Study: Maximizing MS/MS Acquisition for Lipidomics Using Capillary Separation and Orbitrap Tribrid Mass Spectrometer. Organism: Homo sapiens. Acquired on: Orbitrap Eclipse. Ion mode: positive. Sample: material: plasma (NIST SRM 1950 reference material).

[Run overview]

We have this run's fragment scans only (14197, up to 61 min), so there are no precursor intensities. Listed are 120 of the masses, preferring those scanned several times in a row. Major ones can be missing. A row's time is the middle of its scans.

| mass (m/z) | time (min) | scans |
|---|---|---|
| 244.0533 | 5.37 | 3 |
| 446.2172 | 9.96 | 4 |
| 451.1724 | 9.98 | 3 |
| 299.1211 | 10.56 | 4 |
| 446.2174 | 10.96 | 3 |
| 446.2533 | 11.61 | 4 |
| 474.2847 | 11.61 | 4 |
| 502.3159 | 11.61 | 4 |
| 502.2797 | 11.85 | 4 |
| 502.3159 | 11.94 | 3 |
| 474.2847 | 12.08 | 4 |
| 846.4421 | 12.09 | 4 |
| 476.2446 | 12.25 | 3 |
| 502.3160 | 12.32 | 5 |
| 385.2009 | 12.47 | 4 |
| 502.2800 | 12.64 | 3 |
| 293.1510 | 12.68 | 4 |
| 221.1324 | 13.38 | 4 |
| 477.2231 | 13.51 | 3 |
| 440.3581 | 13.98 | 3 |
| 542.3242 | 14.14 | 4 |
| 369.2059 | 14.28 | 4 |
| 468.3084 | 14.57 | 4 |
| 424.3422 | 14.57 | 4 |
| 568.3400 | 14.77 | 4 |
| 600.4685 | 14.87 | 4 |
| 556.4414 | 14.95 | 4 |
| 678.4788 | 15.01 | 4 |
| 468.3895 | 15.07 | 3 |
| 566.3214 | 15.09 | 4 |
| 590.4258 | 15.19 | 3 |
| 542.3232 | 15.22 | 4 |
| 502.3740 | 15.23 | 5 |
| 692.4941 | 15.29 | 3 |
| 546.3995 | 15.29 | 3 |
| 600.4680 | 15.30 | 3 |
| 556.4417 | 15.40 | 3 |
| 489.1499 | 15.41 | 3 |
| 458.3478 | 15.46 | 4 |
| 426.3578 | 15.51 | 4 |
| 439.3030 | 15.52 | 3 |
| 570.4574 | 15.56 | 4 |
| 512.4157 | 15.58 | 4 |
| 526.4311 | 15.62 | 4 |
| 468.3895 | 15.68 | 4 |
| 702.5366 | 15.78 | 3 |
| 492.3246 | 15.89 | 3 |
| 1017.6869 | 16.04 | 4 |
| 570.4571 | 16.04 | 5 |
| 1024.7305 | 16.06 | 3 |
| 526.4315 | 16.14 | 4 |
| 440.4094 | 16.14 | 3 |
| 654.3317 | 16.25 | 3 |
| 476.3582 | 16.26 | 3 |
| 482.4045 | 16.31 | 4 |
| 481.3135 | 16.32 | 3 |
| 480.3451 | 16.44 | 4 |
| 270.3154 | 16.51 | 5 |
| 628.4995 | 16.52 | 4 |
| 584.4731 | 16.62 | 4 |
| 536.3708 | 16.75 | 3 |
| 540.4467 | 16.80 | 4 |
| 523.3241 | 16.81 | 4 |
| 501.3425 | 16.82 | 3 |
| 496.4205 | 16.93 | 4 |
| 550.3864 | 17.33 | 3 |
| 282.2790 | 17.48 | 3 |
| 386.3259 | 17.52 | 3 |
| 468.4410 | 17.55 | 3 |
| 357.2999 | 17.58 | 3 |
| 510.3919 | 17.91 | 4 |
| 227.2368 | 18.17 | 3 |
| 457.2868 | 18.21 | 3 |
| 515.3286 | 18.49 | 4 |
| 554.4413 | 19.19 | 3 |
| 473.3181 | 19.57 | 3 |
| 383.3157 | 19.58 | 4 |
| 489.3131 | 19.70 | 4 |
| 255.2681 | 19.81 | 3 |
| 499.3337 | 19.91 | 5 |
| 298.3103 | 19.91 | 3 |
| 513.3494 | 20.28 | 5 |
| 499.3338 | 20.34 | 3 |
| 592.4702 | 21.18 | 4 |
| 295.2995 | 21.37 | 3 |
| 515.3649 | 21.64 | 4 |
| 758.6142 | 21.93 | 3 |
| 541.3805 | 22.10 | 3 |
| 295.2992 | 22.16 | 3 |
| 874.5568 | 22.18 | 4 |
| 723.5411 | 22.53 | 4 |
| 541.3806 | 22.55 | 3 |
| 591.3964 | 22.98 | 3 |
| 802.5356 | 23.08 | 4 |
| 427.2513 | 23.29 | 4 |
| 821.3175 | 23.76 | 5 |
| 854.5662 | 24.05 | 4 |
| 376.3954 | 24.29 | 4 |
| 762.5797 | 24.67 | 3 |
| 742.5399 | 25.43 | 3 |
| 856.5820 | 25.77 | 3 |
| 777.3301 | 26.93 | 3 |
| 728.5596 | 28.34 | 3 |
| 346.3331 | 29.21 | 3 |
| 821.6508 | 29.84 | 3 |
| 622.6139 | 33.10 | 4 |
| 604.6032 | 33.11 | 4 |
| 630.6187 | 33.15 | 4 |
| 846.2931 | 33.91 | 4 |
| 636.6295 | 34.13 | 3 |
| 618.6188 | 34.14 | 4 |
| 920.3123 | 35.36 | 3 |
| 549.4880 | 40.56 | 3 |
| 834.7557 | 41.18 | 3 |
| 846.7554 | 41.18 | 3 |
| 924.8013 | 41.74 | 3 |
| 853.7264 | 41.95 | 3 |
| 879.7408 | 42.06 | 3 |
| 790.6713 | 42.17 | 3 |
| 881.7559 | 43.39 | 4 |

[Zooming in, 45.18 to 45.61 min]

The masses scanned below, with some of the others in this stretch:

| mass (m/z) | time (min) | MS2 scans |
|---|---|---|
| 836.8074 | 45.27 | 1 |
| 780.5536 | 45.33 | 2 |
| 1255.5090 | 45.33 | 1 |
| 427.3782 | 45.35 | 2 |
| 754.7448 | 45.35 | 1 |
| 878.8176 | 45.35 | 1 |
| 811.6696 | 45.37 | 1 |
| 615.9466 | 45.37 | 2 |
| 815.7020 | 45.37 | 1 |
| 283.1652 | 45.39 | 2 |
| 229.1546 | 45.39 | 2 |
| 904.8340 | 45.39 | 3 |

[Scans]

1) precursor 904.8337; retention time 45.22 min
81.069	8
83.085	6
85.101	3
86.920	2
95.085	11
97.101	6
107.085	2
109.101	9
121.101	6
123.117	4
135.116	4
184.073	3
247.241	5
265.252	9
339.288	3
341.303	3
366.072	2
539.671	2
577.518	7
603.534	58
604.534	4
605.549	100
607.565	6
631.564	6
Lipid: TG 54:2 (C57H106O6, [M+NH4]+). Only the total of carbons and double bonds is known.
Peaks:
631.564 = C41H75O4+
607.565 = C39H75O4+
605.549 = C39H73O4+
603.534 = C39H71O4+
577.518 = C37H69O4+
265.252 = C18H33O+
247.241 = C18H31+
121.101 = C9H13+
109.101 = C8H13+
97.101 = C7H13+
95.085 = C7H11+
83.085 = C6H11+
81.069 = C6H9+

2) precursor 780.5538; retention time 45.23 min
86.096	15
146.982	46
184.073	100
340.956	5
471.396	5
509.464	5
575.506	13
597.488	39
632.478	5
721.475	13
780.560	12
Ion formula C42H80NNaO8P+; adduct and structure open. Confidence 0.99. Class: Glycerophospholipids.
Peaks:
721.475 = C39H71NaO8P+ (C3H9N lost)
632.478 = C36H68NNaO4P+
597.488 = C39H65O4+
575.506 = C40H65NO+•
471.396 = C28H56O3P+
146.982 = C2H5NaO4P+
86.096 = C5H12N+

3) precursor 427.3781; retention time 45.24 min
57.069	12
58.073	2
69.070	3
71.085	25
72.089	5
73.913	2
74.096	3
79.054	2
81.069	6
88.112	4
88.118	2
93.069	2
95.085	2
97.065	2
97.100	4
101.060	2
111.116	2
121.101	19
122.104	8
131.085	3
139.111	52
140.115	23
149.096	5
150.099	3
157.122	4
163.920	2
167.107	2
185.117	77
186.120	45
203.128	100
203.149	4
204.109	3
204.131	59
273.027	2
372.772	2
C26H51O4+; most likely C26H50O4 as [M+H]+. No structure assigned. Confidence 0.99.
Ranked candidates for C26H50O4 [M+H]+:
bis (2ethylhexyl) sebacate, CCCCC(CC)COC(=O)CCCCCCCCC(=O)OCC(CC)CCCC, p=10%
Dioctyl sebacate, CCCCCCCCOC(=O)CCCCCCCCC(=O)OCCCCCCCC, p=10%
bis(6-methylheptyl) decanedioate, CC(C)CCCCCOC(=O)CCCCCCCCC(=O)OCCCCCC(C)C, p=3%
not listed, p=77%
Peaks:
203.128 = C10H19O4+
185.117 = C10H17O3+
157.122 = C9H17O2+
149.096 = C10H13O+
139.111 = C9H15O+
121.101 = C9H13+
81.069 = C6H9+
71.085 = C5H11+
57.069 = C4H9+

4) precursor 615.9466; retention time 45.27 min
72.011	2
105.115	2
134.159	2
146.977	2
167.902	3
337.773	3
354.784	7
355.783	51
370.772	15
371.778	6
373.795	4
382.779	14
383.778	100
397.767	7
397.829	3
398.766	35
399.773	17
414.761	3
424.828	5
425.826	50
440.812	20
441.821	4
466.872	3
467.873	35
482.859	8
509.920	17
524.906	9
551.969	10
Reads as inorganic or metal-containing ion. Confidence 0.80.

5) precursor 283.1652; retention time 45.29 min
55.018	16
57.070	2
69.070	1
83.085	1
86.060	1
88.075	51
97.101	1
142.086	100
Tentative composition C14H23N2O4+. Confidence 0.74.
Peaks:
142.086 = C7H12NO2+
88.075 = C4H10NO+
55.018 = C3H3O+

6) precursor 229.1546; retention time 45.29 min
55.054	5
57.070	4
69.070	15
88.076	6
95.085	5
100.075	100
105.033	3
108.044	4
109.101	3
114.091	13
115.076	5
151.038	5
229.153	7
Tentative composition C11H21N2O3+. Confidence 0.81.
Peaks:
229.153 = precursor
115.076 = C6H11O2+
114.091 = C6H12NO+
108.044 = C6H6NO+
100.075 = C5H10NO+
95.085 = C7H11+
88.076 = C4H10NO+
69.070 = C5H9+
57.070 = C4H9+
55.054 = C4H7+

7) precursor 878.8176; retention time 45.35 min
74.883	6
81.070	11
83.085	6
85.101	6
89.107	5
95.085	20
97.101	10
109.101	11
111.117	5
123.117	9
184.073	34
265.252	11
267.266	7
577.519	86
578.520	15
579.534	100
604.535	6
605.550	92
[M+NH4]+ of TG 52:1, C55H104O6 (rule-based lipid annotation).
Peaks:
605.550 = C39H73O4+
579.534 = C37H71O4+
577.519 = C37H69O4+
265.252 = C18H33O+
123.117 = C9H15+
111.117 = C8H15+
109.101 = C8H13+
97.101 = C7H13+
95.085 = C7H11+
85.101 = C6H13+
83.085 = C6H11+
81.070 = C6H9+

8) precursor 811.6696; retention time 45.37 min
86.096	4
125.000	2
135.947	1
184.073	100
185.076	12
Lipid: SM 42:3;O2 (C47H91N2O6P, [M+H]+).
Peaks:
184.073 = C5H15NO4P+

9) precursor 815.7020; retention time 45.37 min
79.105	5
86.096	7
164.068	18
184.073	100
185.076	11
Lipid: SM 42:1;O2 (C47H95N2O6P, [M+H]+).
Peaks:
184.073 = C5H15NO4P+
86.096 = C5H12N+

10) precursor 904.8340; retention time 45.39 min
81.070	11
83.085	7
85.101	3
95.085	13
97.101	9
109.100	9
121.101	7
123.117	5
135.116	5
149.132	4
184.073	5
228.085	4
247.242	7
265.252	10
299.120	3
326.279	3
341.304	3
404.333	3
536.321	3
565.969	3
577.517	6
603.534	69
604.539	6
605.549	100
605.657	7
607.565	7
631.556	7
[M+NH4]+ of TG 54:2, C57H106O6 (rule-based lipid annotation).
Peaks:
607.565 = C39H75O4+
605.657 = C42H85O+
605.549 = C39H73O4+
603.534 = C39H71O4+
577.517 = C37H69O4+
265.252 = C18H33O+
247.242 = C18H31+
135.116 = C10H15+
123.117 = C9H15+
121.101 = C9H13+
109.100 = C8H13+
97.101 = C7H13+
95.085 = C7H11+
83.085 = C6H11+
81.070 = C6H9+

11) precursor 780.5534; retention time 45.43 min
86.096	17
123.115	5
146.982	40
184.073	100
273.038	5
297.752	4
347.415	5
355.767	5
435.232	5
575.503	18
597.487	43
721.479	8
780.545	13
Ion formula C42H80NNaO8P+; adduct and structure open. Confidence 0.99.
Peaks:
780.545 = precursor
597.487 = C39H65O4+
575.503 = C37H67O4+
146.982 = C2H5NaO4P+
86.096 = C5H12N+

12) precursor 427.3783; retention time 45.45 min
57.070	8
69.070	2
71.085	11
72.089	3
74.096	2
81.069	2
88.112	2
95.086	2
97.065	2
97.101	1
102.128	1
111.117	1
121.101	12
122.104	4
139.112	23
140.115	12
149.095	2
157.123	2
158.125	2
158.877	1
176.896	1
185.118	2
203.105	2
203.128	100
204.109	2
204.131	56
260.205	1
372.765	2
C26H51O4+; most likely C26H50O4 as [M+H]+. No structure assigned. Confidence 0.99.
Peaks:
203.128 = C10H19O4+
139.112 = C9H15O+
121.101 = C9H13+
71.085 = C5H11+
57.070 = C4H9+

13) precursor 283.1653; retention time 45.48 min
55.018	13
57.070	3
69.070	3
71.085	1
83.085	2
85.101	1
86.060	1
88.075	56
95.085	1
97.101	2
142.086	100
Tentative composition C14H23N2O4+. Confidence 0.74.
Peaks:
142.086 = C7H12NO2+
88.075 = C4H10NO+
55.018 = C3H3O+

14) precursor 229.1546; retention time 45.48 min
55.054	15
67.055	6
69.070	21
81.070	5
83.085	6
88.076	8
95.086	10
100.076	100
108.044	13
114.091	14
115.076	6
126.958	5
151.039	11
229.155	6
Tentative composition C11H21N2O3+. Confidence 0.81.
Peaks:
229.155 = precursor
115.076 = C6H11O2+
114.091 = C6H12NO+
108.044 = C6H6NO+
100.076 = C5H10NO+
95.086 = C7H11+
88.076 = C4H10NO+
83.085 = C6H11+
81.070 = C6H9+
69.070 = C5H9+
67.055 = C5H7+
55.054 = C4H7+

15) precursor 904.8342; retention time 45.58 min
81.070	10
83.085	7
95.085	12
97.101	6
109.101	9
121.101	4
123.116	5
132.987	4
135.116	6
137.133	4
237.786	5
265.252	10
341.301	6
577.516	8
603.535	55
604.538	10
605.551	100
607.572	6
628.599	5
Lipid: TG 54:2 (C57H106O6, [M+NH4]+).
Peaks:
605.551 = C39H73O4+
603.535 = C39H71O4+
577.516 = C37H69O4+
265.252 = C18H33O+
137.133 = C10H17+
135.116 = C10H15+
123.116 = C9H15+
121.101 = C9H13+
109.101 = C8H13+
97.101 = C7H13+
95.085 = C7H11+
83.085 = C6H11+
81.070 = C6H9+

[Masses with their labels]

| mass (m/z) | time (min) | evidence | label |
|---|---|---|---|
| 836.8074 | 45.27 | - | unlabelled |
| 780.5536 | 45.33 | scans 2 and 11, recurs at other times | C42H80NNaO8P+ (perhaps background, or a peak's tail) |
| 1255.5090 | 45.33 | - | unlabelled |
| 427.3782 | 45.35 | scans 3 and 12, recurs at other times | probably C26H50O4 [M+H]+ (perhaps background, or a peak's tail) |
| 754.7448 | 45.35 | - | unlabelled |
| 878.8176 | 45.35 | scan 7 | TG 52:1, C55H104O6 [M+NH4]+ |
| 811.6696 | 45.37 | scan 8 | SM 42:3;O2, C47H91N2O6P [M+H]+ |
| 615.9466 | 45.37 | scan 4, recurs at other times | probably an inorganic or metal-containing ion (perhaps background, or a peak's tail) |
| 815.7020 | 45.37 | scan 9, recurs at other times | SM 42:1;O2, C47H95N2O6P [M+H]+ (perhaps background, or a peak's tail) |
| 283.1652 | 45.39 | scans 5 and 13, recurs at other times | tentatively C14H23N2O4+ (perhaps background, or a peak's tail) |
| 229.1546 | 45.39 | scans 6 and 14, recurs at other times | tentatively C11H21N2O3+ (perhaps background, or a peak's tail) |
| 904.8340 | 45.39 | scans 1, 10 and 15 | TG 54:2, C57H106O6 [M+NH4]+ |